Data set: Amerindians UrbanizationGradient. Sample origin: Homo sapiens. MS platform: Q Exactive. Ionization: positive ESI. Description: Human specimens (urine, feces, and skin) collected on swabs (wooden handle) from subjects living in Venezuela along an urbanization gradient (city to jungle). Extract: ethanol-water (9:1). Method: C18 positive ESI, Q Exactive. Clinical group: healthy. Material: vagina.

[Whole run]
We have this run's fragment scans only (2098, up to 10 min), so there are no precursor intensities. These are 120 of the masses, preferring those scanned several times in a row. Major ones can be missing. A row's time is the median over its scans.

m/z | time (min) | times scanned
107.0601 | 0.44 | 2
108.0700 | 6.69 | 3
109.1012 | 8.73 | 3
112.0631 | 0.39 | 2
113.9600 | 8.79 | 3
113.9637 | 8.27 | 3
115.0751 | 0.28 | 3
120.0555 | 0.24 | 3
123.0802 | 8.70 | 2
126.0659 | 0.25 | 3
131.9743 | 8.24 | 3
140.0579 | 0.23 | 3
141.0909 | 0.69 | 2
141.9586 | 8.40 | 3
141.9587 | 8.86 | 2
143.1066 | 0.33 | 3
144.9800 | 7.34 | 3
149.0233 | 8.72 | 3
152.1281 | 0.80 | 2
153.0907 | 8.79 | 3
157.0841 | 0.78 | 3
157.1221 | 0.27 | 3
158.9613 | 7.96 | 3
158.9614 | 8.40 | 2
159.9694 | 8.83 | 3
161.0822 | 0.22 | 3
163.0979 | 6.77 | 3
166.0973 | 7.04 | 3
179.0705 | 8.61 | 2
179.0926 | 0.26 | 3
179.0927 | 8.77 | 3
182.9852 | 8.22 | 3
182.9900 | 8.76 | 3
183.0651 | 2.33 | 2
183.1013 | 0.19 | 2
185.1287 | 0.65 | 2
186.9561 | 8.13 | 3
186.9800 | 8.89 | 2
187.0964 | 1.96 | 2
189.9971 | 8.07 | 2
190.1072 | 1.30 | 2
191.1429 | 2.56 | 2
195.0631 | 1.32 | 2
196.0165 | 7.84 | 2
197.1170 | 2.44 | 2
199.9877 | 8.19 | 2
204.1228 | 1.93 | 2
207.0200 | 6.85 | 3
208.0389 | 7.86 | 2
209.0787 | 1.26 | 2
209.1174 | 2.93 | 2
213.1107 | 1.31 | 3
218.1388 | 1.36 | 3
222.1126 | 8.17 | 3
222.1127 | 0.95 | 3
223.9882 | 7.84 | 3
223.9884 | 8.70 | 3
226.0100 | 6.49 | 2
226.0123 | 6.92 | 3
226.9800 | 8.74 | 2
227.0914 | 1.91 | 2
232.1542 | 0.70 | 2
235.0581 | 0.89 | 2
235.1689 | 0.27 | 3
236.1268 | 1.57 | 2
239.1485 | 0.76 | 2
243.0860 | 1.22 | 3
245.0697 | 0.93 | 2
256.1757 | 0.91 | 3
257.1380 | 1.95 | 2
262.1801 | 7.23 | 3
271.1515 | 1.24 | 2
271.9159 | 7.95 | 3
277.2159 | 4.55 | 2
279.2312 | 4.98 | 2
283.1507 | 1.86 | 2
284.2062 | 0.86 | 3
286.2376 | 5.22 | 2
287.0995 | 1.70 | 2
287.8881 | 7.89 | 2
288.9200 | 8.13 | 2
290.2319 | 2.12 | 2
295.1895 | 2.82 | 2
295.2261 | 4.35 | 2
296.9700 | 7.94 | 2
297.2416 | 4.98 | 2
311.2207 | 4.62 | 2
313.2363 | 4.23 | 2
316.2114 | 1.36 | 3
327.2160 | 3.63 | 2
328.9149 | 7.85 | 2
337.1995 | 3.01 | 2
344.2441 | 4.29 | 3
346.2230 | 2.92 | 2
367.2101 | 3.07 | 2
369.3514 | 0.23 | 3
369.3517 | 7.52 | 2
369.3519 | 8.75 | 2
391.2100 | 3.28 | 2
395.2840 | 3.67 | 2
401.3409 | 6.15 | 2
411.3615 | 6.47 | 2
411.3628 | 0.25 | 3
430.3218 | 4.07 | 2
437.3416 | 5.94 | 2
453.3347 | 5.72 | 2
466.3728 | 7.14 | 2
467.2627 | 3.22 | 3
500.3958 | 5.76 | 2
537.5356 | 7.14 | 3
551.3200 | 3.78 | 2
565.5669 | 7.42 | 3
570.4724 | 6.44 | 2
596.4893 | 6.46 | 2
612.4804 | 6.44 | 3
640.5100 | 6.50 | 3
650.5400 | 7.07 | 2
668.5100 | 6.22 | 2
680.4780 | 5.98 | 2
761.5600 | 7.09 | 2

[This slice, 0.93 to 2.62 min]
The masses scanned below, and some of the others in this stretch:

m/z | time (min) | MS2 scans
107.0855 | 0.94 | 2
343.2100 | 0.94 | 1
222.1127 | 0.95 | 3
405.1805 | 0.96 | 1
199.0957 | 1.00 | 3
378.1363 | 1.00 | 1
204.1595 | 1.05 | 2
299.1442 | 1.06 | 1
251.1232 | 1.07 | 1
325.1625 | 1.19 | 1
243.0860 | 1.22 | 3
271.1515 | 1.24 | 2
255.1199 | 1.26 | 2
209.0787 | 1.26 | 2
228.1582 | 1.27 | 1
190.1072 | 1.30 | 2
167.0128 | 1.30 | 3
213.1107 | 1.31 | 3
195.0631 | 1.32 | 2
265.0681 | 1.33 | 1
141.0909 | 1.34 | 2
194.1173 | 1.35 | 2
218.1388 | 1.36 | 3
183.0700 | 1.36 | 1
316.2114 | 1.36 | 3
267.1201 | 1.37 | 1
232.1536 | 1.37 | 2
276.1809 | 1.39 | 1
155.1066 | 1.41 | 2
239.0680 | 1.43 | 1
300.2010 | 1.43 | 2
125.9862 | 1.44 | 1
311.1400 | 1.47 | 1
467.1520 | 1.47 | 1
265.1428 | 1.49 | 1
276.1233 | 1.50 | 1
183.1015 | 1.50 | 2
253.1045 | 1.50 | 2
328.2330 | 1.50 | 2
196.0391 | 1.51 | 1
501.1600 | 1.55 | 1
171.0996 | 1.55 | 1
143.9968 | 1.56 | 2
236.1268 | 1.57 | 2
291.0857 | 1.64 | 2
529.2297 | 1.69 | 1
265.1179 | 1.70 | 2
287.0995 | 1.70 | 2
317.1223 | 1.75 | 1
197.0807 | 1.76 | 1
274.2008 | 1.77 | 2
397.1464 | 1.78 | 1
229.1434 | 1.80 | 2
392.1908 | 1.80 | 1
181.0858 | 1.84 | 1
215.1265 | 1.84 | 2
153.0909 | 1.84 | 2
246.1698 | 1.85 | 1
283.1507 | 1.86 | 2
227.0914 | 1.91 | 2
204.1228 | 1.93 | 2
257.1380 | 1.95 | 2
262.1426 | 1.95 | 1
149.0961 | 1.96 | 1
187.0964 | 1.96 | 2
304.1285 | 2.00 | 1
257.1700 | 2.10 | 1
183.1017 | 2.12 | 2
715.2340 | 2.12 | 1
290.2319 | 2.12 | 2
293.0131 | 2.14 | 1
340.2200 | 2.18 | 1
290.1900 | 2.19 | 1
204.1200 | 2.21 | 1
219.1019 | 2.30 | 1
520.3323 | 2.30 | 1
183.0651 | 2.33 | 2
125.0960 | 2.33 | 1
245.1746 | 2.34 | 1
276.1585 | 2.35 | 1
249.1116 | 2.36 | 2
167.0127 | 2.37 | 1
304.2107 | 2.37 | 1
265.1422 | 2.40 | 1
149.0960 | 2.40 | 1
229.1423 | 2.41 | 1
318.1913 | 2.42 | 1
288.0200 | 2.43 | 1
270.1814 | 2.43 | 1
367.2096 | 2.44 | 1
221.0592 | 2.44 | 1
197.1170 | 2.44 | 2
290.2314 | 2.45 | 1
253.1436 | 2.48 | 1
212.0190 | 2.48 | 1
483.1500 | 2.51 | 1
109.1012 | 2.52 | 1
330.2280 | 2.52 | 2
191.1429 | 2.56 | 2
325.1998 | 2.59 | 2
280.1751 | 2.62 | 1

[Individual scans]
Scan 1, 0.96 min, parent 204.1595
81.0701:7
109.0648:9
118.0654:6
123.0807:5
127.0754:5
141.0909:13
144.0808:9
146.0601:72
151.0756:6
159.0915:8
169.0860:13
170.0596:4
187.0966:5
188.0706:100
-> Tentative composition C10H22NO3+. A better scan would help confirm this. Much of the strong signal is not assigned to this ion.

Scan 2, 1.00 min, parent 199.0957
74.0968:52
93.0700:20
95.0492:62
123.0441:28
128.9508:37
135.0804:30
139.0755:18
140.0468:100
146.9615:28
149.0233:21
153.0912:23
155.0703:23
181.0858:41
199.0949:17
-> Ion C10H15O4+, likely [M+H]+ of C10H14O4; structure open. A better scan would help confirm this.
Peak formulas, by exact mass: 199.0949 = C10H15O4+ precursor; 181.0858 = C10H13O3+ loss of H2O; 155.0703 = C8H11O3+ loss of C2H4O; 153.0912 = C9H13O2+ loss of CH2O2; 140.0468 = C7H8O3+•; 139.0755 = C8H11O2+ loss of C2H4O2; 135.0804 = C9H11O+ loss of CH2O2 + H2O; 123.0441 = C7H7O2+ loss of C3H8O2; 95.0492 = C6H7O+; 93.0700 = C7H9+

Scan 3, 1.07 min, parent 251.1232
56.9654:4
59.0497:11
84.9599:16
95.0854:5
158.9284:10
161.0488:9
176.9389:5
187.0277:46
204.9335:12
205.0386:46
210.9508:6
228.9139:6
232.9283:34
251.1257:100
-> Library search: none. Formula: undetermined. Small ions: 59.0497 C3H7O+.

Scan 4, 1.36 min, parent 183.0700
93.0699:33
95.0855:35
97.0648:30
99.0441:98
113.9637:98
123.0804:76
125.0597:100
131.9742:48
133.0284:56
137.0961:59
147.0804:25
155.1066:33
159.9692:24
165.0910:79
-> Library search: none. Formula: undetermined. Small ions: 95.0855 C7H11+, 93.0699 C7H9+.

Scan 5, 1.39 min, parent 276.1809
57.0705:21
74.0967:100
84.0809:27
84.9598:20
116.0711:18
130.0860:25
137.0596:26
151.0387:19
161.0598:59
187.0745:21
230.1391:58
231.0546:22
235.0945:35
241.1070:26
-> Ion C13H26NO5+, likely [M+H]+ of C13H25NO5; structure open. A better scan would help confirm this.
Peak formulas, by exact mass: 230.1391 = C11H20NO4+ loss of C2H6O; 151.0387 = C8H7O3+; 137.0596 = C8H9O2+; 130.0860 = C6H12NO2+; 116.0711 = C5H10NO2+; 84.0809 = C5H10N+; 74.0967 = C4H12N+; 57.0705 = C4H9+

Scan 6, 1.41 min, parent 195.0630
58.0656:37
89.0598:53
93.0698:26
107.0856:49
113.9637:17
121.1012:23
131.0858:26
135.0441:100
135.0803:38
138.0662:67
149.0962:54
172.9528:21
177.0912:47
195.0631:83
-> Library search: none. Formula: undetermined. Small ions: 93.0698 C7H9+, 89.0598 C4H9O2+, 58.0656 C3H8N+. Often a marker: 89.0598 (polyethylene glycol unit); isomers are possible.

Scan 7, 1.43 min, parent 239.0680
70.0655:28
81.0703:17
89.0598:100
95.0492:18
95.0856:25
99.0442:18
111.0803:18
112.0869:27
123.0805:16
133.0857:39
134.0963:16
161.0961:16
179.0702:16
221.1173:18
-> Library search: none. Formula: undetermined. Small ions: 134.0963 C9H12N+, 95.0856 C7H11+, 89.0598 C4H9O2+, 81.0703 C6H9+, 70.0655 C4H8N+. Often a marker: 89.0598 (polyethylene glycol unit), 70.0655 (proline immonium); isomers are possible.

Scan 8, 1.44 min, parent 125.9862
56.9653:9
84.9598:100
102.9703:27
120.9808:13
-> Likely calcium adduct ion: CaC3H4NO2+.

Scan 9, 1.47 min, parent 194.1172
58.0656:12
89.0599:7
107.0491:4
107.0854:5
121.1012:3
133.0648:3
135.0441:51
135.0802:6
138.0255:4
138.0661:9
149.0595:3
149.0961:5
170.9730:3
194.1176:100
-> Ion C11H16NO2+, likely [M+H]+ of C11H15NO2; structure open.
Peak formulas, by exact mass: 194.1176 = C11H16NO2+ precursor; 149.0961 = C10H13O+ loss of CH3NO; 149.0595 = C9H9O2+ loss of C2H7N; 135.0802 = C9H11O+ loss of C2H5NO; 135.0441 = C8H7O2+ loss of C3H9N; 133.0648 = C9H9O+ loss of C2H7NO; 107.0854 = C8H11+ loss of C3H5NO2; 107.0491 = C7H7O+ loss of C4H9NO; 58.0656 = C3H8N+

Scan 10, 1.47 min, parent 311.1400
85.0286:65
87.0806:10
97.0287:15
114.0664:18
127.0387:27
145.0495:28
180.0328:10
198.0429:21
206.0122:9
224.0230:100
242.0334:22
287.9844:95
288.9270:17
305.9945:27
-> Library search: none. Formula: undetermined. Small ions: 85.0286 C4H5O2+.

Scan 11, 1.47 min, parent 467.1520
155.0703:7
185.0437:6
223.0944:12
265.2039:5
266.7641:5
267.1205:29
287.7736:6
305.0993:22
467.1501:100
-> Ion C20H28NaO11+, likely [M+Na]+ of C20H28O11; structure open. This ion alone may not settle the call.
Peak formulas, by exact mass: 467.1501 = C20H28NaO11+ precursor; 305.0993 = C14H18NaO6+; 267.1205 = C12H20NaO5+; 223.0944 = C10H16NaO4+; 185.0437 = C8H9O5+; 155.0703 = C8H11O3+

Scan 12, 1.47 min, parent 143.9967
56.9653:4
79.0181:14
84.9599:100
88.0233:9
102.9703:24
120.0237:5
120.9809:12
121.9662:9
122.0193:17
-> Likely inorganic or metal-containing ion. A better scan would help confirm this.

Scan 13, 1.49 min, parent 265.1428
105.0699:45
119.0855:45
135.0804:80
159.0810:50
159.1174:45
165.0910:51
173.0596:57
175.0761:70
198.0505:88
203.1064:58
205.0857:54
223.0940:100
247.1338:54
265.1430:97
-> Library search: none. Formula: undetermined. Losses from the precursor: H2O to 247.1338, C6H10O4 to 119.0855. Small ions: 159.1174 C12H15+, 119.0855 C9H11+, 105.0699 C8H9+.

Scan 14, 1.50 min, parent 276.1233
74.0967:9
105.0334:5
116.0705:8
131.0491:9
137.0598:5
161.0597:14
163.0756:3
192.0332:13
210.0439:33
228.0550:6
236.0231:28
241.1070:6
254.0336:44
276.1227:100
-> Likely calcium adduct ion: CaC9H22N3O4+.

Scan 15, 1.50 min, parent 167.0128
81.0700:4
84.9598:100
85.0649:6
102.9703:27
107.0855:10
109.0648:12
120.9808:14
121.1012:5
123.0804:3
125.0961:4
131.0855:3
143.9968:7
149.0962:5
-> Likely inorganic or metal-containing ion.

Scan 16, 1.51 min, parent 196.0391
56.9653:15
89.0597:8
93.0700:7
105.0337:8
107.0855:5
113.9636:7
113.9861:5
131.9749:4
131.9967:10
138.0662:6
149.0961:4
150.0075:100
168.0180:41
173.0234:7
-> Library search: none. Formula: undetermined. Small ions: 89.0597 C4H9O2+.

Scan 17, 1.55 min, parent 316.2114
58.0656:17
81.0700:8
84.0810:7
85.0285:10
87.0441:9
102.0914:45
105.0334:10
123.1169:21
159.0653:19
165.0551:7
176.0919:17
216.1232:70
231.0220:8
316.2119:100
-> Tentatively COC(=O)CCC(=O)OCCN1C(C)(C)CC(O)CC1(C)C (C16H29NO5, [M+H]+).
Structure candidates for C16H29NO5 [M+H]+, most likely first: COC(=O)CCC(=O)OCCN1C(C)(C)CC(O)CC1(C)C 0.60; C=C(CC(=O)OC)OOCCN1C(C)(C)CC(O)CC1(C)C 0.06; COC(=O)CCC(=O)OCCN1C(C)(C)CCC(O)C1(C)C 0.03; other 0.31
Peak formulas, by exact mass: 316.2119 = C16H30NO5+ precursor; 216.1232 = C10H18NO4+; 176.0919 = C7H14NO4+; 165.0551 = C9H9O3+; 159.0653 = C7H11O4+; 123.1169 = C9H15+; 105.0334 = C7H5O+; 102.0914 = C5H12NO+; 87.0441 = C4H7O2+; 85.0285 = C4H5O2+; 84.0810 = C5H10N+; 81.0700 = C6H9+; 58.0656 = C3H8N+

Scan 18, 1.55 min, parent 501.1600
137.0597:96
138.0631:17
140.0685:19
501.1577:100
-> Tentative composition C20H30NaO13+. A better scan would help confirm this.
Peak formulas, by exact mass: 501.1577 = C20H30NaO13+ precursor; 137.0597 = C8H9O2+

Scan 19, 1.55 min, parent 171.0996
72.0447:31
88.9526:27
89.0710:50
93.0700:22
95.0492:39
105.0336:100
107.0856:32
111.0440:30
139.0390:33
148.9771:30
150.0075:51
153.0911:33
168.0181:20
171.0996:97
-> Tentative composition C7H16NaO3+. This ion alone may not settle the call. Much of the strong signal is not assigned to this ion.

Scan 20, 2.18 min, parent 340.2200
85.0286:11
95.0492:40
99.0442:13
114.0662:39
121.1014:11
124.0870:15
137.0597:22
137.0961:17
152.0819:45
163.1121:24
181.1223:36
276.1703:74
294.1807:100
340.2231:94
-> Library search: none. Formula: undetermined. Small ions: 85.0286 C4H5O2+.

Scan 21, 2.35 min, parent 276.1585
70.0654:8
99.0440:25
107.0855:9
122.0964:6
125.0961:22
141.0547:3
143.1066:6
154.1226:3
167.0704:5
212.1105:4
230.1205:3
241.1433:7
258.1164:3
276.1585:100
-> Tentative composition C16H22NO3+. A better scan would help confirm this.
Peak formulas, by exact mass: 276.1585 = C16H22NO3+ precursor; 167.0704 = C9H11O3+; 154.1226 = C9H16NO+; 143.1066 = C8H15O2+; 141.0547 = C7H9O3+; 122.0964 = C8H12N+; 107.0855 = C8H11+; 99.0440 = C5H7O2+; 70.0654 = C4H8N+

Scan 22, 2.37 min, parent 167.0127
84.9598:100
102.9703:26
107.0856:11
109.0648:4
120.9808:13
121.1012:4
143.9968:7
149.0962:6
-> Likely inorganic or metal-containing ion.

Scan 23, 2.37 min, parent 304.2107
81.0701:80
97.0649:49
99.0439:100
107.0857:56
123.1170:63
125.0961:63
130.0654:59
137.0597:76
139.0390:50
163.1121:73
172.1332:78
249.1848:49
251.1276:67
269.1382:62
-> Tentatively the lipid CAR 8:0;O (C15H29NO5, [M+H]+). A better scan would help confirm this.
Peak formulas, by exact mass: 172.1332 = C9H18NO2+; 163.1121 = C11H15O+; 139.0390 = C7H7O3+; 137.0597 = C8H9O2+; 130.0654 = C9H8N+; 123.1170 = C9H15+; 107.0857 = C8H11+; 99.0439 = C5H7O2+; 97.0649 = C6H9O+; 81.0701 = C6H9+

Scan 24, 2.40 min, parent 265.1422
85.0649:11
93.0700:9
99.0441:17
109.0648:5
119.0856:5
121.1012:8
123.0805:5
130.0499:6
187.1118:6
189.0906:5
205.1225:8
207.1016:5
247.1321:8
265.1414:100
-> Tentative composition C13H22NaO4+. This ion alone may not settle the call.
Peak formulas, by exact mass: 265.1414 = C13H22NaO4+ precursor; 247.1321 = C13H20NaO3+ loss of H2O; 205.1225 = C13H17O2+; 187.1118 = C13H15O+; 119.0856 = C9H11+; 109.0648 = C7H9O+; 99.0441 = C5H7O2+; 93.0700 = C7H9+; 85.0649 = C5H9O+

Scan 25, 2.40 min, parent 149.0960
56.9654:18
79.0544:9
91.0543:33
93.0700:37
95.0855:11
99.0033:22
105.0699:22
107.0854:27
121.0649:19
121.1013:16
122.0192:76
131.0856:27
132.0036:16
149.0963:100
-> The ion is C10H13O+.
Peak formulas, by exact mass: 149.0963 = C10H13O+ precursor; 131.0856 = C10H11+ loss of H2O; 121.0649 = C8H9O+ loss of C2H4; 107.0854 = C8H11+ loss of C2H2O; 105.0699 = C8H9+ loss of C2H4O; 95.0855 = C7H11+ loss of C3H2O; 93.0700 = C7H9+ loss of C3H4O; 91.0543 = C7H7+ loss of C3H6O; 79.0544 = C6H7+ loss of C4H6O

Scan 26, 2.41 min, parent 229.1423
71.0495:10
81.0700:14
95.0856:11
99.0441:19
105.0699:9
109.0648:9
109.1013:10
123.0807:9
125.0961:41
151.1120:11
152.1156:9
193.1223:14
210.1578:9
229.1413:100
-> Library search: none. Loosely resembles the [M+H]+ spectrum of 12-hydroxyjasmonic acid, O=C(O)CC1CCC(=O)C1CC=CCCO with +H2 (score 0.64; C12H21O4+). Ranked ion formulas (unconfirmed): C12H21O4+ 0.81. Top candidate: [M+H]+ of C12H20O4. If C12H21O4+: peaks explained: 193.1223 C12H17O2+, 151.1120 C10H15O+, 109.1013 C8H13+, 109.0648 C7H9O+, 105.0699 C8H9+, 99.0441 C5H7O2+, 95.0856 C7H11+, 81.0700 C6H9+, 71.0495 C4H7O+. Losses from the precursor: 2 H2O to 193.1223.

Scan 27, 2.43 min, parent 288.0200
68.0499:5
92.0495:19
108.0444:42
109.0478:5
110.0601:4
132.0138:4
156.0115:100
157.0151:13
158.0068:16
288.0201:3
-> Tentatively Cc1onc(NS(=O)(=O)c2ccc(N)cc2)c1Cl (C10H10ClN3O3S, [M+H]+).
Structure candidates for C10H10ClN3O3S [M+H]+, most likely first: Cc1onc(NS(=O)(=O)c2ccc(N)cc2)c1Cl 0.67; other 0.33
Peak formulas, by exact mass: 288.0201 = C10H11ClN3O3S+ precursor; 156.0115 = C6H6NO2S+; 110.0601 = C6H8NO+; 108.0444 = C6H6NO+; 92.0495 = C6H6N+; 68.0499 = C4H6N+

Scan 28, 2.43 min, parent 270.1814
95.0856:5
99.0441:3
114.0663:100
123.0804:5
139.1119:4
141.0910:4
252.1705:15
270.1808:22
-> Ion C13H24N3O3+, likely [M+H]+ of C13H23N3O3; structure open.
Peak formulas, by exact mass: 270.1808 = C13H24N3O3+ precursor; 252.1705 = C13H22N3O2+ loss of H2O; 141.0910 = C8H13O2+; 139.1119 = C9H15O+; 114.0663 = C4H8N3O+; 95.0856 = C7H11+

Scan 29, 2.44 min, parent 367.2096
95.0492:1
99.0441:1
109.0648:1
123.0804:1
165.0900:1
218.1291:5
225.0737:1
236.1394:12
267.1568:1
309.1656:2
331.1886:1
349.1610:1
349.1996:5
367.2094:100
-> Tentatively delta14-9-PhytoF, CCC(O)C=CC(O)C1CC(O)C(CCCCCCCC(=O)O)O1 or a related isomer (C18H32O6, [M+Na]+).
Structure candidates for C18H32O6 [M+Na]+, most likely first: delta14-9-PhytoF, CCC(O)C=CC(O)C1CC(O)C(CCCCCCCC(=O)O)O1 0.14; delta10-13-PhytoF, CCC1OC(C(O)C=CC(O)CCCCCCCC(=O)O)CC1O 0.06; delta14-10-PhytoF, CCC(O)C=CC1OC(C(O)CCCCCCCC(=O)O)CC1O 0.06; FA 18:2+4O, CCC(O)C1CC(O)C(C=CC(O)CCCCCCCC(=O)O)O1 0.06; CCC(O)C1CC(O)C(CC=CCC(O)CCCCCC(=O)O)O1 0.05; other 0.63
Peak formulas, by exact mass: 367.2094 = C18H32NaO6+ precursor; 349.1996 = C18H30NaO5+ loss of H2O; 309.1656 = C15H26NaO5+ loss of C3H6O; 267.1568 = C13H24NaO4+; 225.0737 = C9H14NaO5+; 109.0648 = C7H9O+; 99.0441 = C5H7O2+; 95.0492 = C6H7O+

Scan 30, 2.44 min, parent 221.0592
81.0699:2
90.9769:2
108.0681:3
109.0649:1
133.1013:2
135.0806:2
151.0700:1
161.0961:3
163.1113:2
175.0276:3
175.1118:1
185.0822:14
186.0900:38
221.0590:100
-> Ion C10H10ClN4+, likely [M+H]+ of C10H9ClN4; structure open. A better scan would help confirm this.
Structure candidates for C10H9ClN4 [M+H]+, most likely first: 4-N-(6-chloropyridazin-3-yl)benzene-1,4-diamine, Nc1ccc(Nc2ccc(Cl)nn2)cc1 0.26; 4-N-(5-chloropyrimidin-2-yl)benzene-1,4-diamine, Nc1ccc(Nc2ncc(Cl)cn2)cc1 0.04; Nc1ccc(Nc2nccc(Cl)n2)cc1 (in silico) 0.03; other 0.67
Peak formulas, by exact mass: 221.0590 = C10H10ClN4+ precursor; 186.0900 = C10H10N4+•; 185.0822 = C10H9N4+ loss of HCl; 81.0699 = C6H9+

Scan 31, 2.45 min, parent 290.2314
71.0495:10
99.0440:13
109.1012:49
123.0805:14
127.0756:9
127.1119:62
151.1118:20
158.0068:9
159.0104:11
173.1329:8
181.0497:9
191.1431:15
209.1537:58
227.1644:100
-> Ion C15H32NO4+, likely [M+NH4]+ of C15H28O4; structure open.
Peak formulas, by exact mass: 227.1644 = C13H23O3+; 209.1537 = C13H21O2+; 191.1431 = C13H19O+; 173.1329 = C13H17+; 151.1118 = C10H15O+; 127.1119 = C8H15O+; 127.0756 = C7H11O2+; 109.1012 = C8H13+; 99.0440 = C5H7O2+; 71.0495 = C4H7O+

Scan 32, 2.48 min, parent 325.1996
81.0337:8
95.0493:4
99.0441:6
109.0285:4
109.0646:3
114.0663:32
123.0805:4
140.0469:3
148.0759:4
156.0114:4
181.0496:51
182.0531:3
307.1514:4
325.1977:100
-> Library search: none. Formula: undetermined.

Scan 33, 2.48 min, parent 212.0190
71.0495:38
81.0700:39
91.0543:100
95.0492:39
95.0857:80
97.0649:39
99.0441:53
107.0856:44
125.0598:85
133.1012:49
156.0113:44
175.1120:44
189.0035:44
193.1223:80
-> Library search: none. Formula: undetermined.

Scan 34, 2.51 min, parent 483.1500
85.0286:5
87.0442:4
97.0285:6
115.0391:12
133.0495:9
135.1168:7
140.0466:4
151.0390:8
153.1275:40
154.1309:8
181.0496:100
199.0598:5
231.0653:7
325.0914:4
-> Ion C22H27O12+, likely [M+H]+ of C22H26O12; structure open. Likely class: Tannins.
Structure candidates for C22H26O12 [M+H]+, most likely first: COc1cc(OC2OC(COC(=O)c3cc(OC)c(O)c(OC)c3)C(O)C(O)C2O)ccc1O 0.13; 4-Hydroxy-2-methoxyphenol 1-O-(6-O-syringoyl)glucoside, COc1cc(O)ccc1OC1OC(COC(=O)c2cc(OC)c(O)c(OC)c2)C(O)C(O)C1O 0.07; other 0.80
Peak formulas, by exact mass: 325.0914 = C15H17O8+; 231.0653 = C13H11O4+; 199.0598 = C9H11O5+; 181.0496 = C9H9O4+; 153.1275 = C10H17O+; 151.0390 = C8H7O3+; 135.1168 = C10H15+; 133.0495 = C5H9O4+; 115.0391 = C5H7O3+; 97.0285 = C5H5O2+; 87.0442 = C4H7O2+; 85.0286 = C4H5O2+

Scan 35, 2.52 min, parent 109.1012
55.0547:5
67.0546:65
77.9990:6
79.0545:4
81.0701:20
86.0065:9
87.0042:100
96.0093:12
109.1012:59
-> The ion is C8H13+.

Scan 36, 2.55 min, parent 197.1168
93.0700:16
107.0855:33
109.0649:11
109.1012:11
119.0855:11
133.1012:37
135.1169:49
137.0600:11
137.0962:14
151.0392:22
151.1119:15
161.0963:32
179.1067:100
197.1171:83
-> [M+H]+ of C11H16O3, probably Loliolide, CC1(C)CC(O)CC2(C)OC(=O)C=C12. Likely class: Benzofurans.
Structure candidates for C11H16O3 [M+H]+, most likely first: Loliolide, CC1(C)CC(O)CC2(C)OC(=O)C=C12 0.83; other 0.17
Peak formulas, by exact mass: 197.1171 = C11H17O3+ precursor; 179.1067 = C11H15O2+ loss of H2O; 161.0963 = C11H13O+ loss of 2 H2O; 151.1119 = C10H15O+ loss of CH2O2; 137.0962 = C9H13O+ loss of C2H4O2; 137.0600 = C8H9O2+ loss of C3H8O; 135.1169 = C10H15+ loss of CH2O3; 119.0855 = C9H11+ loss of C2H6O3; 109.1012 = C8H13+ loss of C3H4O3; 109.0649 = C7H9O+ loss of C4H8O2; 107.0855 = C8H11+ loss of C3H6O3; 93.0700 = C7H9+

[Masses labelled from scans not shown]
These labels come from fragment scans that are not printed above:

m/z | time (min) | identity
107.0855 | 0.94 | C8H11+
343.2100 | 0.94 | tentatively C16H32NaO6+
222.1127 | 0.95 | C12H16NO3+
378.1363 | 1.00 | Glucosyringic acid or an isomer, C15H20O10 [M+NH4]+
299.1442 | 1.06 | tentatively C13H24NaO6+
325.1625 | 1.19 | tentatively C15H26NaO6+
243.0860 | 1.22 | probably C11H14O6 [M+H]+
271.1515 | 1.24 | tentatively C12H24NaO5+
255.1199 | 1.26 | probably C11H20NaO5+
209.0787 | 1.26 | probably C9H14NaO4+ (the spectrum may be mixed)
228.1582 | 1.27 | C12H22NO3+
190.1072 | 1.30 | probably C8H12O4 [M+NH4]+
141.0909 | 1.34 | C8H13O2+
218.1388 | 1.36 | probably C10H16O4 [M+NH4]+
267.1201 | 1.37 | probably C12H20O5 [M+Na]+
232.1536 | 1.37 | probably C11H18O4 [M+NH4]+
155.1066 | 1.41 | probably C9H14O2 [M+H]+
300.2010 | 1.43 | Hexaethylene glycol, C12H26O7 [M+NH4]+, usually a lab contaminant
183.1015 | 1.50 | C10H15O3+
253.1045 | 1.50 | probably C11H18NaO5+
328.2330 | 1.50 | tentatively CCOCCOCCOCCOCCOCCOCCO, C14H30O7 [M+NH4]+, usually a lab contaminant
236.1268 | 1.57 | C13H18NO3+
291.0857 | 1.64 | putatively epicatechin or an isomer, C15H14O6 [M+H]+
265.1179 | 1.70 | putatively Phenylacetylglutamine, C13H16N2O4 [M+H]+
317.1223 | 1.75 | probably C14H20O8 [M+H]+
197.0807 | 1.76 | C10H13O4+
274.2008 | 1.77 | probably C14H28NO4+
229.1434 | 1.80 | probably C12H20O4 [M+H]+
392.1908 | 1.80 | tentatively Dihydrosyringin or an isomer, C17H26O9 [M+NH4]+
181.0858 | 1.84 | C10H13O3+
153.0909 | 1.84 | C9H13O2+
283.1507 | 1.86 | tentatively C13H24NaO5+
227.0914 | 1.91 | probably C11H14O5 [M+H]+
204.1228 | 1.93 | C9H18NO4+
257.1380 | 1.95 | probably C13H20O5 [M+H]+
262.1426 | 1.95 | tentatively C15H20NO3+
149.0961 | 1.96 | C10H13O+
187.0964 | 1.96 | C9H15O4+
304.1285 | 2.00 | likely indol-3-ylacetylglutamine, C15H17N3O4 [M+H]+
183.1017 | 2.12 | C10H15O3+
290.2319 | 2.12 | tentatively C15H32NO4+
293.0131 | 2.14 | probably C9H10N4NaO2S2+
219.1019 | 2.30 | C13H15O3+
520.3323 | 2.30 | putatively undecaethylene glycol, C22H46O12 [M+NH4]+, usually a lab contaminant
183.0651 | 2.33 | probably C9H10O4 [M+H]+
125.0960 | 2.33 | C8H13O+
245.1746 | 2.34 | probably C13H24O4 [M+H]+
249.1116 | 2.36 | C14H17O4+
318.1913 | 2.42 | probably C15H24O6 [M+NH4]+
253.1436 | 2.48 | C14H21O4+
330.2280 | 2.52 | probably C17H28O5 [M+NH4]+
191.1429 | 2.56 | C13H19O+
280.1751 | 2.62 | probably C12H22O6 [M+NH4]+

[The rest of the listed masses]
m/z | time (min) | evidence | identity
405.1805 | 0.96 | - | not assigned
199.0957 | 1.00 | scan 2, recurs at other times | probably C10H14O4 [M+H]+ (perhaps background, or a peak's tail)
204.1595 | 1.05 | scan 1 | tentatively C10H22NO3+ (the spectrum may be mixed)
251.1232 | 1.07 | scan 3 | not assigned
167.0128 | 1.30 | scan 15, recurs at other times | probably an inorganic or metal-containing ion (perhaps background, or a peak's tail)
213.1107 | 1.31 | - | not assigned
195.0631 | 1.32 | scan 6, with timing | probably [M+Na]+ of the molecule that gives 190.1072 (C8H12O4)
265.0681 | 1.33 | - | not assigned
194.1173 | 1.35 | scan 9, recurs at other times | probably C11H15NO2 [M+H]+ (perhaps background, or a peak's tail)
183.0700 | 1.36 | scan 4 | not assigned
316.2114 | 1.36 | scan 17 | tentatively COC(=O)CCC(=O)OCCN1C(C)(C)CC(O)CC1(C)C, C16H29NO5 [M+H]+, usually a lab contaminant
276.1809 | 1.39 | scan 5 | probably C13H25NO5 [M+H]+
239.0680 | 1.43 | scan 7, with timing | probably [M+K]+ of the molecule that gives 218.1388 (C10H16O4)
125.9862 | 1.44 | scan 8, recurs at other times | probably a calcium adduct ion (perhaps background, or a peak's tail)
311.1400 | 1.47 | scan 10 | not assigned
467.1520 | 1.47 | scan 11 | probably C20H28O11 [M+Na]+
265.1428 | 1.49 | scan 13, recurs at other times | not assigned (perhaps background, or a peak's tail)
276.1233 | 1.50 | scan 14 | probably a calcium adduct ion
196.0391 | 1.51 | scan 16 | not assigned
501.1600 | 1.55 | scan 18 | tentatively C20H30NaO13+
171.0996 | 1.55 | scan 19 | tentatively C7H16NaO3+ (the spectrum may be mixed)
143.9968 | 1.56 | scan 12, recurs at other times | probably an inorganic or metal-containing ion (perhaps background, or a peak's tail)
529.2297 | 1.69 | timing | probably [2M+H]+ of the molecule that gives 265.1179 (putatively Phenylacetylglutamine)
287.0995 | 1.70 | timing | probably [M+Na]+ of the molecule that gives 265.1179 (putatively Phenylacetylglutamine)
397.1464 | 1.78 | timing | probably [M+Na]+ of the molecule that gives 392.1908 (tentatively Dihydrosyringin or an isomer)
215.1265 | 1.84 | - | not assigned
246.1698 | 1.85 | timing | probably [M+NH4]+ of the molecule that gives 229.1434 (C12H20O4)
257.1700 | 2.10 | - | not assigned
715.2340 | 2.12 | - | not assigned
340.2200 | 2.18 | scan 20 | not assigned
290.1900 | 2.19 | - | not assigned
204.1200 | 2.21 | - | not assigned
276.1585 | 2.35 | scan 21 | tentatively C16H22NO3+
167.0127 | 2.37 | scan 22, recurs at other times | probably an inorganic or metal-containing ion (perhaps background, or a peak's tail)
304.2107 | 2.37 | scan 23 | tentatively CAR 8:0;O, C15H29NO5 [M+H]+
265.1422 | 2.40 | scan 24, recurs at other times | tentatively C13H22NaO4+ (perhaps background, or a peak's tail)
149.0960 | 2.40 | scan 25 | C10H13O+
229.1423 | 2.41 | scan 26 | not assigned
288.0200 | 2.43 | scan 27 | tentatively Cc1onc(NS(=O)(=O)c2ccc(N)cc2)c1Cl, C10H10ClN3O3S [M+H]+, often an added standard
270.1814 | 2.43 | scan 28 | probably C13H23N3O3 [M+H]+
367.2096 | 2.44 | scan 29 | tentatively delta14-9-PhytoF or an isomer, C18H32O6 [M+Na]+
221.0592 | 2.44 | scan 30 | probably C10H9ClN4 [M+H]+
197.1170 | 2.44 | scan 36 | likely Loliolide, C11H16O3 [M+H]+
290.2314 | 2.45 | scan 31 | probably C15H28O4 [M+NH4]+
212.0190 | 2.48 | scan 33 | not assigned
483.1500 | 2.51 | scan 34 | probably C22H26O12 [M+H]+
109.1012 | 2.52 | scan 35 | probably C8H13+
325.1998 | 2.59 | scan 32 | not assigned

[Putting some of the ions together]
- At 1.30 min, 2 masses probably come from one molecule, C8H12O4: 190.1072 [M+NH4]+ and 195.0631 [M+Na]+.
- At 1.36 min, 2 masses probably come from one molecule, C10H16O4: 218.1388 [M+NH4]+ and 239.0680 [M+K]+.
- At 1.70 min, 3 masses probably come from one molecule, putatively Phenylacetylglutamine (C13H16N2O4): 265.1179 [M+H]+, 287.0995 [M+Na]+ and 529.2297 [2M+H]+.
- At 1.80 min, 2 masses probably come from one molecule, C12H20O4: 229.1434 [M+H]+ and 246.1698 [M+NH4]+.
- At 1.80 min, 2 masses probably come from one molecule, tentatively Dihydrosyringin or an isomer (C17H26O9): 392.1908 [M+NH4]+ and 397.1464 [M+Na]+.